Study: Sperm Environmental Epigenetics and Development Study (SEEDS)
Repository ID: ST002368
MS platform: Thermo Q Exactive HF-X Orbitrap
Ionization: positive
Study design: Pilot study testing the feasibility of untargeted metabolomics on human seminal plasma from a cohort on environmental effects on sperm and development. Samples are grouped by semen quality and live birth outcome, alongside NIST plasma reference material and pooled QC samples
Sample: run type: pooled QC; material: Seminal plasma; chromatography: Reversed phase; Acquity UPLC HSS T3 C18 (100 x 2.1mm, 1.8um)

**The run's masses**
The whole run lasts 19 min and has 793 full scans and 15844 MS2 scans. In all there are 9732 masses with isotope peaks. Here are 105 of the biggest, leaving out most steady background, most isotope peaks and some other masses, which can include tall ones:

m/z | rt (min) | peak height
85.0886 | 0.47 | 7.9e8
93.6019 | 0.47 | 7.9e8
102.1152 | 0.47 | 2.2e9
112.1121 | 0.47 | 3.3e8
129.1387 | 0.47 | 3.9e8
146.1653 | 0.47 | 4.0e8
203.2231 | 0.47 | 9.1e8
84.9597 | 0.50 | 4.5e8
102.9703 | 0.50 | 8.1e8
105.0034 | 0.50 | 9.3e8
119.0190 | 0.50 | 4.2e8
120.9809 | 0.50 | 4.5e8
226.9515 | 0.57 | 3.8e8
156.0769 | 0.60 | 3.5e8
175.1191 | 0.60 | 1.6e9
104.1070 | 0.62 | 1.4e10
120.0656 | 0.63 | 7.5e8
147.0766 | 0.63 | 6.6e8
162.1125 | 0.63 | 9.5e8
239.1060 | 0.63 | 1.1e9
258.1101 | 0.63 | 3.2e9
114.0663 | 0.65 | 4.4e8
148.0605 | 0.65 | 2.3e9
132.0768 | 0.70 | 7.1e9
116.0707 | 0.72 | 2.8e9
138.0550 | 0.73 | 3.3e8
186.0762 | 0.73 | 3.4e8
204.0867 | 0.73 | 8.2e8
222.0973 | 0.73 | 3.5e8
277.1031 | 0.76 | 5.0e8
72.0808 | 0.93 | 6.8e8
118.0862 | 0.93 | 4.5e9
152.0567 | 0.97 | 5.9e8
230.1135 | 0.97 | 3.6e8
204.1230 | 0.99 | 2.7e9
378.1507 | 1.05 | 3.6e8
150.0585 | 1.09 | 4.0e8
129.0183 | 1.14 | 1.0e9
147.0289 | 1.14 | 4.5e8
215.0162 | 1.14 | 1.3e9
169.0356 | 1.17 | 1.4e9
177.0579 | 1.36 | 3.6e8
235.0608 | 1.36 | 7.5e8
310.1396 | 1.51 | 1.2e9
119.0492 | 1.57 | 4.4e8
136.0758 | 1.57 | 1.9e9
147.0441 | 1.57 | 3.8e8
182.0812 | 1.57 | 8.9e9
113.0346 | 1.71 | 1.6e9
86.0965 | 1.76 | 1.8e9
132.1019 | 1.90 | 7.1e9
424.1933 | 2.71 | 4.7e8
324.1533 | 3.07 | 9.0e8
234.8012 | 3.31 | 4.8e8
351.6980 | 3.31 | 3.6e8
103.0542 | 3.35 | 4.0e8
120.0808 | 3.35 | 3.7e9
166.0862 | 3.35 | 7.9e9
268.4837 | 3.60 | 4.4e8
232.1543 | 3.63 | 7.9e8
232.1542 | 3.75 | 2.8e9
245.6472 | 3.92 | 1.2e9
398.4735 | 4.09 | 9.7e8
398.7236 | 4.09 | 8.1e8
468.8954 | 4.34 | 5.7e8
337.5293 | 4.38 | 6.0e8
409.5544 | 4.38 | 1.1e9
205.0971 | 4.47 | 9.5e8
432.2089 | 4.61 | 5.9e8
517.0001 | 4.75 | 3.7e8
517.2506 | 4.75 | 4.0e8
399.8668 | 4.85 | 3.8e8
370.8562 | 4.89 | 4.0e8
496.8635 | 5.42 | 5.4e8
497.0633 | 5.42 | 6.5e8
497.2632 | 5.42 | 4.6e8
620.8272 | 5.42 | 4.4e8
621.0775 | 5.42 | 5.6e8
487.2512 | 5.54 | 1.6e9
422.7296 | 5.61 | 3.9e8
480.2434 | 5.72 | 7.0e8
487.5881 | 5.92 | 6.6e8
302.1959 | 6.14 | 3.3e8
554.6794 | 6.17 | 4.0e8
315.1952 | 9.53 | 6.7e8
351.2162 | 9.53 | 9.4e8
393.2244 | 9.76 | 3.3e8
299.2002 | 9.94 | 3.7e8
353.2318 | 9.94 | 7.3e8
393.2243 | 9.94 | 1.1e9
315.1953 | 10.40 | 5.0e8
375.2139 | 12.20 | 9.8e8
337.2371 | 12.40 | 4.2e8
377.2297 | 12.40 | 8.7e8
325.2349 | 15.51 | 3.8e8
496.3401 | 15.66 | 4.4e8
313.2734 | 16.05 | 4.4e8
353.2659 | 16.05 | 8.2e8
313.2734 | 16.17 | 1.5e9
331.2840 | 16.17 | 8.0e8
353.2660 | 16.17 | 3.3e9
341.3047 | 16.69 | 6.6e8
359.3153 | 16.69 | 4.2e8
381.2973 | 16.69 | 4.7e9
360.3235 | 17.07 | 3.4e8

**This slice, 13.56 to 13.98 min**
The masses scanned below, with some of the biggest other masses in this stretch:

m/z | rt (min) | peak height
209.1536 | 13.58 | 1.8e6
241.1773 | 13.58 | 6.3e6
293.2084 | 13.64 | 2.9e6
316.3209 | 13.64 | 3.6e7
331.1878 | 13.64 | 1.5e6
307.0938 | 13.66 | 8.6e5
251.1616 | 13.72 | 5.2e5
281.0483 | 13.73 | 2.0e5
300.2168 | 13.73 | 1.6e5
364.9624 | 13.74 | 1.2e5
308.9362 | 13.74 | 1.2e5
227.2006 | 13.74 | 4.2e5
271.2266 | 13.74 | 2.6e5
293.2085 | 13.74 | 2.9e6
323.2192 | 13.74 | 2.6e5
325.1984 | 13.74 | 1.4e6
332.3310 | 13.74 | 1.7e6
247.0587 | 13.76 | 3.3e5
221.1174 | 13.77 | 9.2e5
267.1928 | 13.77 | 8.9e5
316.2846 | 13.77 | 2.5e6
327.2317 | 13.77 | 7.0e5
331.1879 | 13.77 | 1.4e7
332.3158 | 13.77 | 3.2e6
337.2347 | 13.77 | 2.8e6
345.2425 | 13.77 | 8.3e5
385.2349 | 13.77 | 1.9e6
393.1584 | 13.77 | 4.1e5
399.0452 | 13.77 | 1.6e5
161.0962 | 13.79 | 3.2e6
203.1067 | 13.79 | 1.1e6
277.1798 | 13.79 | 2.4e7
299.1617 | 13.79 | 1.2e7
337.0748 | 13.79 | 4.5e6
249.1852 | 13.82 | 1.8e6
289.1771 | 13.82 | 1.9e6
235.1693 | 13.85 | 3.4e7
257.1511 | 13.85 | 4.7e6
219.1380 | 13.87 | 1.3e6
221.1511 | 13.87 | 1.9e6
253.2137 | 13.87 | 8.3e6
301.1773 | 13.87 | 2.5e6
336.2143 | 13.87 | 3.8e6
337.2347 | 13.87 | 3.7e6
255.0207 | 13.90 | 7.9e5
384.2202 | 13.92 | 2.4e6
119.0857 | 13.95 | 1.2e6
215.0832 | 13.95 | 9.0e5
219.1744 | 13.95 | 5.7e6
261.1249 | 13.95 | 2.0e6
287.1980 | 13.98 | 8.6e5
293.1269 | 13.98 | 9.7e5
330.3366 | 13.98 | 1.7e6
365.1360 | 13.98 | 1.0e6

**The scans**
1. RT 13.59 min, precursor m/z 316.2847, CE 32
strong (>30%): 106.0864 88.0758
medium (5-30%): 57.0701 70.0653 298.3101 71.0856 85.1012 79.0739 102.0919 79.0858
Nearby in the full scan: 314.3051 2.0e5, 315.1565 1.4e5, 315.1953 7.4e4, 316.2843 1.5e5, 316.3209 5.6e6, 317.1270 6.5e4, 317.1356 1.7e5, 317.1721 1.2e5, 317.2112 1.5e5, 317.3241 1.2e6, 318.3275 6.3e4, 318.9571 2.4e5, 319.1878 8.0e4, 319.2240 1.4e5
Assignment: The ion is C18H38NO3+. Estimated probability 1.00.
Possible structures for C18H37NO3 [M+H]+ (probability):
  N,N-bis(2-hydroxyethyl)tetradecanamide, CCCCCCCCCCCCCC(=O)N(CCO)CCO (25%)
  something else (75%)
Fragment ions:
  57.0701 C4H9+
  70.0653 C4H8N+
  71.0856 C5H11+
  85.1012 C6H13+
  88.0758 C4H10NO+
  102.0919 C5H12NO+
  106.0864 C4H12NO2+

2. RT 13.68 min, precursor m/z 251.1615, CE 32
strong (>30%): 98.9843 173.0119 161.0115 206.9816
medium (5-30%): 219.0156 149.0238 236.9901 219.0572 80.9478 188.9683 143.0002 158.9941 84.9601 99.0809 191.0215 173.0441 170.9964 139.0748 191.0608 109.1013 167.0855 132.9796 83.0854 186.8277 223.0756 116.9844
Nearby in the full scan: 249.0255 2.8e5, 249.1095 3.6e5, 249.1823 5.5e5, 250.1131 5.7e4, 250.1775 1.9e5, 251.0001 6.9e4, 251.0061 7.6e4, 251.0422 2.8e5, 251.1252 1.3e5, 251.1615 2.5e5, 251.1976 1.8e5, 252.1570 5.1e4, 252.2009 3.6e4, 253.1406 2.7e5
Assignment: Low-mass fragments fit 109.1013 C8H13+, 99.0809 C6H11O+, 83.0854 C6H11+. No confident formula. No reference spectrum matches. The spectrum may be mixed.

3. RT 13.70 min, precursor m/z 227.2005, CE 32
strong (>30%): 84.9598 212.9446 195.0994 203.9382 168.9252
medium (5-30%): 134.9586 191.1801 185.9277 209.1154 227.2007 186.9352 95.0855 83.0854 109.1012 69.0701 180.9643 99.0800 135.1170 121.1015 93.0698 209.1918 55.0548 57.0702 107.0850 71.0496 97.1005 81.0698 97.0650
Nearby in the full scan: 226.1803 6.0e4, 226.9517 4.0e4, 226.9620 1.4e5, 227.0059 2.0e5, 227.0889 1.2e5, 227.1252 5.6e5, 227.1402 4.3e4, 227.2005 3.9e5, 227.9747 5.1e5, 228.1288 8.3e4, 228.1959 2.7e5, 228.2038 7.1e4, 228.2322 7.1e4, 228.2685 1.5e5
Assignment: Ion formula probably C14H27O2+. This ion alone may not settle the call. Much of the strong signal is not assigned to this ion. The spectrum may be mixed.

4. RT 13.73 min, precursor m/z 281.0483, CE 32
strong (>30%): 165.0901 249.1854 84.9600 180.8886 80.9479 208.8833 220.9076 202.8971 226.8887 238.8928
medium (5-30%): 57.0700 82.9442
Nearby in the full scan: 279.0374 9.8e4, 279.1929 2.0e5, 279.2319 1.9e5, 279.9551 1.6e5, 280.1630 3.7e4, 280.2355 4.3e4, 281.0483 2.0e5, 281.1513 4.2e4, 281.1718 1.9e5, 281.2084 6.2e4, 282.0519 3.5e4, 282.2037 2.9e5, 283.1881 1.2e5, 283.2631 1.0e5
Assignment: Likely inorganic or metal-containing ion. Estimated probability 0.80. The spectrum may be mixed.

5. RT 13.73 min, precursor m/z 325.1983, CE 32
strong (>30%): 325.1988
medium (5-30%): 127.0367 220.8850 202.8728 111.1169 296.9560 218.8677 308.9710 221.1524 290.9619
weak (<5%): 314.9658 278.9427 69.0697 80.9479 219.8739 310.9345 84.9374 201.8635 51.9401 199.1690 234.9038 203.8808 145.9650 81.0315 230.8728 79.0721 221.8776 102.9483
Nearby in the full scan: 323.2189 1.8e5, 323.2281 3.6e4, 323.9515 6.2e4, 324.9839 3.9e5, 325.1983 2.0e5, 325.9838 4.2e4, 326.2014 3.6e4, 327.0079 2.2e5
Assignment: Likely formula C16H30O5 ([M+Na]+, ion C16H30NaO5+). The spectrum may be mixed.

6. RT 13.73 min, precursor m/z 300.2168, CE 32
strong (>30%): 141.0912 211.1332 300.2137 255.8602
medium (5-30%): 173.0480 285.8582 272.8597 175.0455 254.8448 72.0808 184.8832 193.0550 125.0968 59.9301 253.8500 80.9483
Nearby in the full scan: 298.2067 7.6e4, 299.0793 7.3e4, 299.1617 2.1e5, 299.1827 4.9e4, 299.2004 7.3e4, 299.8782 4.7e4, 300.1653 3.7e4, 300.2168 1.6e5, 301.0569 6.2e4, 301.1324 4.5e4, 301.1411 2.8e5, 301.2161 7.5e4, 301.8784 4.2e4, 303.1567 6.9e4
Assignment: Low-mass fragments fit 141.0912 C8H13O2+, 125.0968 C8H13O+, 72.0808 C4H10N+. No confident formula. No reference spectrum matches.

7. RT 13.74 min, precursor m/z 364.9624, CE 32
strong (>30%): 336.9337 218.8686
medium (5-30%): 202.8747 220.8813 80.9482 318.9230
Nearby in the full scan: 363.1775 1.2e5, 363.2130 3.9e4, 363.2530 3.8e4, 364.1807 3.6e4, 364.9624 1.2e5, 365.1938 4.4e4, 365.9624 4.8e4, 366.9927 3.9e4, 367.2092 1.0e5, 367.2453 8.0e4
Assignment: Likely inorganic or metal-containing ion. Estimated probability 0.80.

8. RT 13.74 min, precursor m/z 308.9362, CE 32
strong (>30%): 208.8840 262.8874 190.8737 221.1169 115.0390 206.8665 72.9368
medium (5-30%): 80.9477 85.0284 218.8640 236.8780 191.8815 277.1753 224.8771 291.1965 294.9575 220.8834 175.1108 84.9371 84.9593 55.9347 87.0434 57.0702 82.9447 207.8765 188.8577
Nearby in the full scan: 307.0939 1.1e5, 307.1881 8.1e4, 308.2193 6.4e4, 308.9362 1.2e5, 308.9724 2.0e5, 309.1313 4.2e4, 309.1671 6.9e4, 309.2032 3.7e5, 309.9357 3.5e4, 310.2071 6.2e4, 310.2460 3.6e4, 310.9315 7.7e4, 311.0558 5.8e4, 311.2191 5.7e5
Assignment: Likely inorganic or metal-containing ion. Estimated probability 0.80. The spectrum may be mixed.

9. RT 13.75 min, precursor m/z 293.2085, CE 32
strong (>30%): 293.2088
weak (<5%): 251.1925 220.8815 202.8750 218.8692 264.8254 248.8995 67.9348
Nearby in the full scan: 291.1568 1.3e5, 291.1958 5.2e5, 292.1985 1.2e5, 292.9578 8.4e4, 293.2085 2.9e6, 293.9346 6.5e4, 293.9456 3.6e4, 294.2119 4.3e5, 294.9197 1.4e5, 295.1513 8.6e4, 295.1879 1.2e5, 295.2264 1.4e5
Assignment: Likely inorganic or metal-containing ion. A better scan would help confirm this. Estimated probability 0.78.

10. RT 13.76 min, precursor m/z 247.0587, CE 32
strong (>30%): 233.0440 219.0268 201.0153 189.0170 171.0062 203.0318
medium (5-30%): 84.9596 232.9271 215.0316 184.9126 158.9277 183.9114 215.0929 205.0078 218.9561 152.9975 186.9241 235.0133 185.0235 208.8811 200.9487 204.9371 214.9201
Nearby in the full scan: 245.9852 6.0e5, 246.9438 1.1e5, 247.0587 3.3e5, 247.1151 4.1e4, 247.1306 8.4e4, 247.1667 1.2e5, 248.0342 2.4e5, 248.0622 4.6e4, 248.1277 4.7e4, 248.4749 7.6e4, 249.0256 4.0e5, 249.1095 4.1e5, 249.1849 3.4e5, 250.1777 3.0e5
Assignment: Precursor loses C2H4 to 219.0268. No confident formula. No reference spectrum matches. The spectrum may be mixed.

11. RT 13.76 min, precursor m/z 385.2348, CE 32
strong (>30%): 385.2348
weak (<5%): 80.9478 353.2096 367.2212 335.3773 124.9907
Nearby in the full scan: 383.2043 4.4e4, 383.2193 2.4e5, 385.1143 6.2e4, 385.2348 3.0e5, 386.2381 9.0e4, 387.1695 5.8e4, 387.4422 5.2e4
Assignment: Ion formula probably C22H34NaO4+.

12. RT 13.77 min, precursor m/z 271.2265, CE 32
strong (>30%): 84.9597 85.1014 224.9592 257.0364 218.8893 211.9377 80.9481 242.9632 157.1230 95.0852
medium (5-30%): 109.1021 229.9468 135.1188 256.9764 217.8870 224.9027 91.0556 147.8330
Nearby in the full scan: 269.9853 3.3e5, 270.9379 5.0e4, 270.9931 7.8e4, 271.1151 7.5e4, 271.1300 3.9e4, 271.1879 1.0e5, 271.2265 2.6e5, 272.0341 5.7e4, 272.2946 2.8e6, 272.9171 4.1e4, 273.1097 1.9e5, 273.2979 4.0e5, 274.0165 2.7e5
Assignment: Ion formula probably C16H31O3+. This ion alone may not settle the call. Much of the strong signal is not assigned to this ion. The spectrum may be mixed.

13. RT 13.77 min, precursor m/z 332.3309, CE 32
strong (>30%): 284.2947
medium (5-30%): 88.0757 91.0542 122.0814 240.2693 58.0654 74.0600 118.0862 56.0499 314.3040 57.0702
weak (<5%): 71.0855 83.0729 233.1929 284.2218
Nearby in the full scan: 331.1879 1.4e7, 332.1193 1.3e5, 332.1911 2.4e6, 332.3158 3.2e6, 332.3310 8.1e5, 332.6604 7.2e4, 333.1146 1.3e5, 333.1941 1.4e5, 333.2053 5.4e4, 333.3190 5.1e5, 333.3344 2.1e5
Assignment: The ion is C23H42N+. A better scan would help confirm this. The spectrum may be mixed.

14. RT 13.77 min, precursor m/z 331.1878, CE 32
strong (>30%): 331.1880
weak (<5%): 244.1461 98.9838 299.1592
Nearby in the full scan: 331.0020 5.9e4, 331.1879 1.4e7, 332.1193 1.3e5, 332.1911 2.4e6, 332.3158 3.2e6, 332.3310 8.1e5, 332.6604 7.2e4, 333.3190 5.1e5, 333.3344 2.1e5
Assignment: Ion formula probably C18H28NaO4+. Estimated probability 0.64.
Fragment ions:
  244.1461 C16H20O2+•
  331.1880 precursor

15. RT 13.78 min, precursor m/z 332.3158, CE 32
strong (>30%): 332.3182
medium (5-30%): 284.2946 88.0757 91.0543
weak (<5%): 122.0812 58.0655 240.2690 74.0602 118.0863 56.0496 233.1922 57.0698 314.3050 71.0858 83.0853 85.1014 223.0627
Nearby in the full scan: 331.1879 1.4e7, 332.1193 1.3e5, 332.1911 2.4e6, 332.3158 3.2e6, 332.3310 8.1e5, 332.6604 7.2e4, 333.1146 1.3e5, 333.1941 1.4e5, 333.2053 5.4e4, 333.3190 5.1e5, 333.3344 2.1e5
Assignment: Tentative formulas, best first: C19H42NO3+ 0.95. If C19H42NO3+: fragment formulas: 314.3050 C19H40NO2+, 284.2946 C18H38NO+, 240.2690 C16H34N+, 122.0812 C4H12NO3+, 118.0863 C5H12NO2+, 91.0543 C7H7+, 88.0757 C4H10NO+, 74.0602 C3H8NO+, 58.0655 C3H8N+, 57.0698 C4H9+, 56.0496 C3H6N+. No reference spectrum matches. The spectrum may be mixed.

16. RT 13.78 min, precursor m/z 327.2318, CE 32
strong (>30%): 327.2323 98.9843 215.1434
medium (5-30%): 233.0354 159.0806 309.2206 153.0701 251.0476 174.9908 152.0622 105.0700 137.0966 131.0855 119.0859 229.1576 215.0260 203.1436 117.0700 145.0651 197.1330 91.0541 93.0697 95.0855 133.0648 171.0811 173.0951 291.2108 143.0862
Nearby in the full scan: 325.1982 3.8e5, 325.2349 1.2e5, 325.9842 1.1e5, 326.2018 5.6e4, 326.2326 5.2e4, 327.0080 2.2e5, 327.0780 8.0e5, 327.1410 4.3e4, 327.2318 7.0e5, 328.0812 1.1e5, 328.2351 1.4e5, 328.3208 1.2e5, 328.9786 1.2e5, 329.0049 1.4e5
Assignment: The ion is C22H31O2+. A better scan would help confirm this. Estimated probability 0.98. The spectrum may be mixed.
Possible structures for C22H32O3 [M+H-H2O]+ (probability):
  1a,1b-dihomo-15-deoxy-delta-12,14-pgj2, CCCCCC=CC=C1C(=O)C=CC1CC=CCCCCCC(=O)O (10%)
  something else (90%)
Fragment ions:
  91.0541 C7H7+
  93.0697 C7H9+
  95.0855 C7H11+
  105.0700 C8H9+
  117.0700 C9H9+
  119.0859 C9H11+
  131.0855 C10H11+
  133.0648 C9H9O+
  137.0966 C9H13O+
  143.0862 C11H11+
  145.0651 C10H9O+
  152.0622 C12H8+•
  153.0701 C12H9+
  159.0806 C11H11O+
  171.0811 C12H11O+
  197.1330 C15H17+
  203.1436 C14H19O+
  215.1434 C15H19O+
  291.2108 C22H27+
  309.2206 C22H29O+
  327.2323 precursor

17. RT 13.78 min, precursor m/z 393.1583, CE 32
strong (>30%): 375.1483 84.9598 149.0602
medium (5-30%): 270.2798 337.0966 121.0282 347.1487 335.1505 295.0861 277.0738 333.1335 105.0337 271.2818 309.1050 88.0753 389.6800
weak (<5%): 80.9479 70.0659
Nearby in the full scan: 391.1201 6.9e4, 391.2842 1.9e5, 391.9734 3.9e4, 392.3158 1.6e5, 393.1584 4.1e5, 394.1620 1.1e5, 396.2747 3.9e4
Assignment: Precursor loses H2O to 375.1483, C4H8 to 337.0966. Low-mass fragments fit 88.0753 C4H10NO+. No confident formula. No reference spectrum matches.

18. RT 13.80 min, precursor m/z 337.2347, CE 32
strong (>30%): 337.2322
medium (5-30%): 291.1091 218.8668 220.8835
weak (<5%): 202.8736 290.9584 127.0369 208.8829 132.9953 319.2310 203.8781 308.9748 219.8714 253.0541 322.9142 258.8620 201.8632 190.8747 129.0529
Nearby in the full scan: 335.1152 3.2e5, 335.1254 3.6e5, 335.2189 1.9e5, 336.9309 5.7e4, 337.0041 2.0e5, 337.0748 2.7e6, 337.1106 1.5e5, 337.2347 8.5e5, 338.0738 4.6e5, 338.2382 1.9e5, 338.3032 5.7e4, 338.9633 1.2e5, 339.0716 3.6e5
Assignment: Ion formula probably C18H34NaO4+. This ion alone may not settle the call. The spectrum may be mixed.

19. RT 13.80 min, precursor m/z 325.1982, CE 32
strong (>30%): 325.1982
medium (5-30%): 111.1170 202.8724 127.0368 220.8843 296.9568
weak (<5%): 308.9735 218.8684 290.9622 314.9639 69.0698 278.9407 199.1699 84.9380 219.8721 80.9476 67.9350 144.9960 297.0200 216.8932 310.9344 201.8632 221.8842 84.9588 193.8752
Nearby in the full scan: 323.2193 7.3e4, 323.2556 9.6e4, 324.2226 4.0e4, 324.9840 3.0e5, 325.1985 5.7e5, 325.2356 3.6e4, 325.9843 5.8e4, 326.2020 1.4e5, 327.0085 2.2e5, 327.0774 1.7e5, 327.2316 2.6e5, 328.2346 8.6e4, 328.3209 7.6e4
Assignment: Likely formula C16H30O5 ([M+Na]+, ion C16H30NaO5+).

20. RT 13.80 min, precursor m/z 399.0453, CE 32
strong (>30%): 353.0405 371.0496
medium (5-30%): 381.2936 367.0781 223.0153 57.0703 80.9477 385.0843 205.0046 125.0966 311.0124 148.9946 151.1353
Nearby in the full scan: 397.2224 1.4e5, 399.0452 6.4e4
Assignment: Precursor loses CO to 371.0496, CH2O2 to 353.0405. Low-mass fragments fit 125.0966 C8H13O+, 57.0703 C4H9+. Tentative formulas, best first: C10H15N4O11S+ 0.10. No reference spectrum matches.

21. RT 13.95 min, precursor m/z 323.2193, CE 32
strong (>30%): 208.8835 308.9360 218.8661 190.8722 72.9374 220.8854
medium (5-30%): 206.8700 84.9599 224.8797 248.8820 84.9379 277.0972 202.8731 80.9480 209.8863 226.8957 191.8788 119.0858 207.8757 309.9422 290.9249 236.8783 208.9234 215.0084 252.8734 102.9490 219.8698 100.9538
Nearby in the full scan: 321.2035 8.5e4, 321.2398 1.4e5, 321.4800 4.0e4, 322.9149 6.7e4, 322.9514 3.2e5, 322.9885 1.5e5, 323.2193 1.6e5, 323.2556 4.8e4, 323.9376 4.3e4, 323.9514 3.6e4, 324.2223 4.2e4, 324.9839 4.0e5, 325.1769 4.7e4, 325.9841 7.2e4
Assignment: The ion is C17H32NaO4+. This ion alone may not settle the call. Much of the strong signal is not assigned to this ion. The spectrum may be mixed.

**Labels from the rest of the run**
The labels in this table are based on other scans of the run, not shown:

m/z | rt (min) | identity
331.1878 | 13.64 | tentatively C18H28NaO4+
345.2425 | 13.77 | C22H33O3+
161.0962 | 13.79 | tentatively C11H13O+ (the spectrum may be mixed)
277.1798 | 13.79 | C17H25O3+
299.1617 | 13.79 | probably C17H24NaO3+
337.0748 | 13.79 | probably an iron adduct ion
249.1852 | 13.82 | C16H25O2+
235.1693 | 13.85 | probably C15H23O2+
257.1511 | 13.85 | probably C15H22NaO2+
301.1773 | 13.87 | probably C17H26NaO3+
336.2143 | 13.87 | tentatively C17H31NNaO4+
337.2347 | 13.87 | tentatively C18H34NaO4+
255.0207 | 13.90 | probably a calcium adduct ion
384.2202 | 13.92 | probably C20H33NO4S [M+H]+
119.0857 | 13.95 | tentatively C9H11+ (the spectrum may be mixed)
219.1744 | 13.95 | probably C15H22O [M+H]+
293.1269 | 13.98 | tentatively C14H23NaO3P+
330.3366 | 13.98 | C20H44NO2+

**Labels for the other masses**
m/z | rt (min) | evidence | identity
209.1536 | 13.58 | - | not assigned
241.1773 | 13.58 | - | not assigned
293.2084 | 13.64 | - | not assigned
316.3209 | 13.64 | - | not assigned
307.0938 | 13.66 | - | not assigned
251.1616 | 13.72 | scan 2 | not assigned
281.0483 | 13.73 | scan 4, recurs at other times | probably an inorganic or metal-containing ion (perhaps background, or a peak's tail)
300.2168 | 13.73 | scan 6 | not assigned
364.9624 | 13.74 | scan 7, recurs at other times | probably an inorganic or metal-containing ion (perhaps background, or a peak's tail)
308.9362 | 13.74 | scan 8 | probably an inorganic or metal-containing ion
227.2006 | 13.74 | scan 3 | tentatively C14H27O2+ (the spectrum may be mixed)
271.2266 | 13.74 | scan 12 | tentatively C16H31O3+ (the spectrum may be mixed)
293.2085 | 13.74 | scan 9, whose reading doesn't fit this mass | not assigned
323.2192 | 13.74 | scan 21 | probably C17H32NaO4+ (the spectrum may be mixed)
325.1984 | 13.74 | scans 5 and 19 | probably C16H30O5 [M+Na]+ (the spectrum may be mixed)
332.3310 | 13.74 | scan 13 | probably C23H42N+ (the spectrum may be mixed)
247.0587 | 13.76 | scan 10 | not assigned
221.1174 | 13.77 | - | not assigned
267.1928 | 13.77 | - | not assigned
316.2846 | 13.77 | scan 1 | C18H38NO3+
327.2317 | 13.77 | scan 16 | probably C22H31O2+ (the spectrum may be mixed)
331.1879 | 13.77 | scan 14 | tentatively C18H28NaO4+
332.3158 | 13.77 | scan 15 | not assigned
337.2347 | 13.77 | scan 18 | tentatively C18H34NaO4+ (the spectrum may be mixed)
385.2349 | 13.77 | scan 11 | tentatively C22H34NaO4+
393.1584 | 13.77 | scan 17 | not assigned
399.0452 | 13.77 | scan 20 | not assigned
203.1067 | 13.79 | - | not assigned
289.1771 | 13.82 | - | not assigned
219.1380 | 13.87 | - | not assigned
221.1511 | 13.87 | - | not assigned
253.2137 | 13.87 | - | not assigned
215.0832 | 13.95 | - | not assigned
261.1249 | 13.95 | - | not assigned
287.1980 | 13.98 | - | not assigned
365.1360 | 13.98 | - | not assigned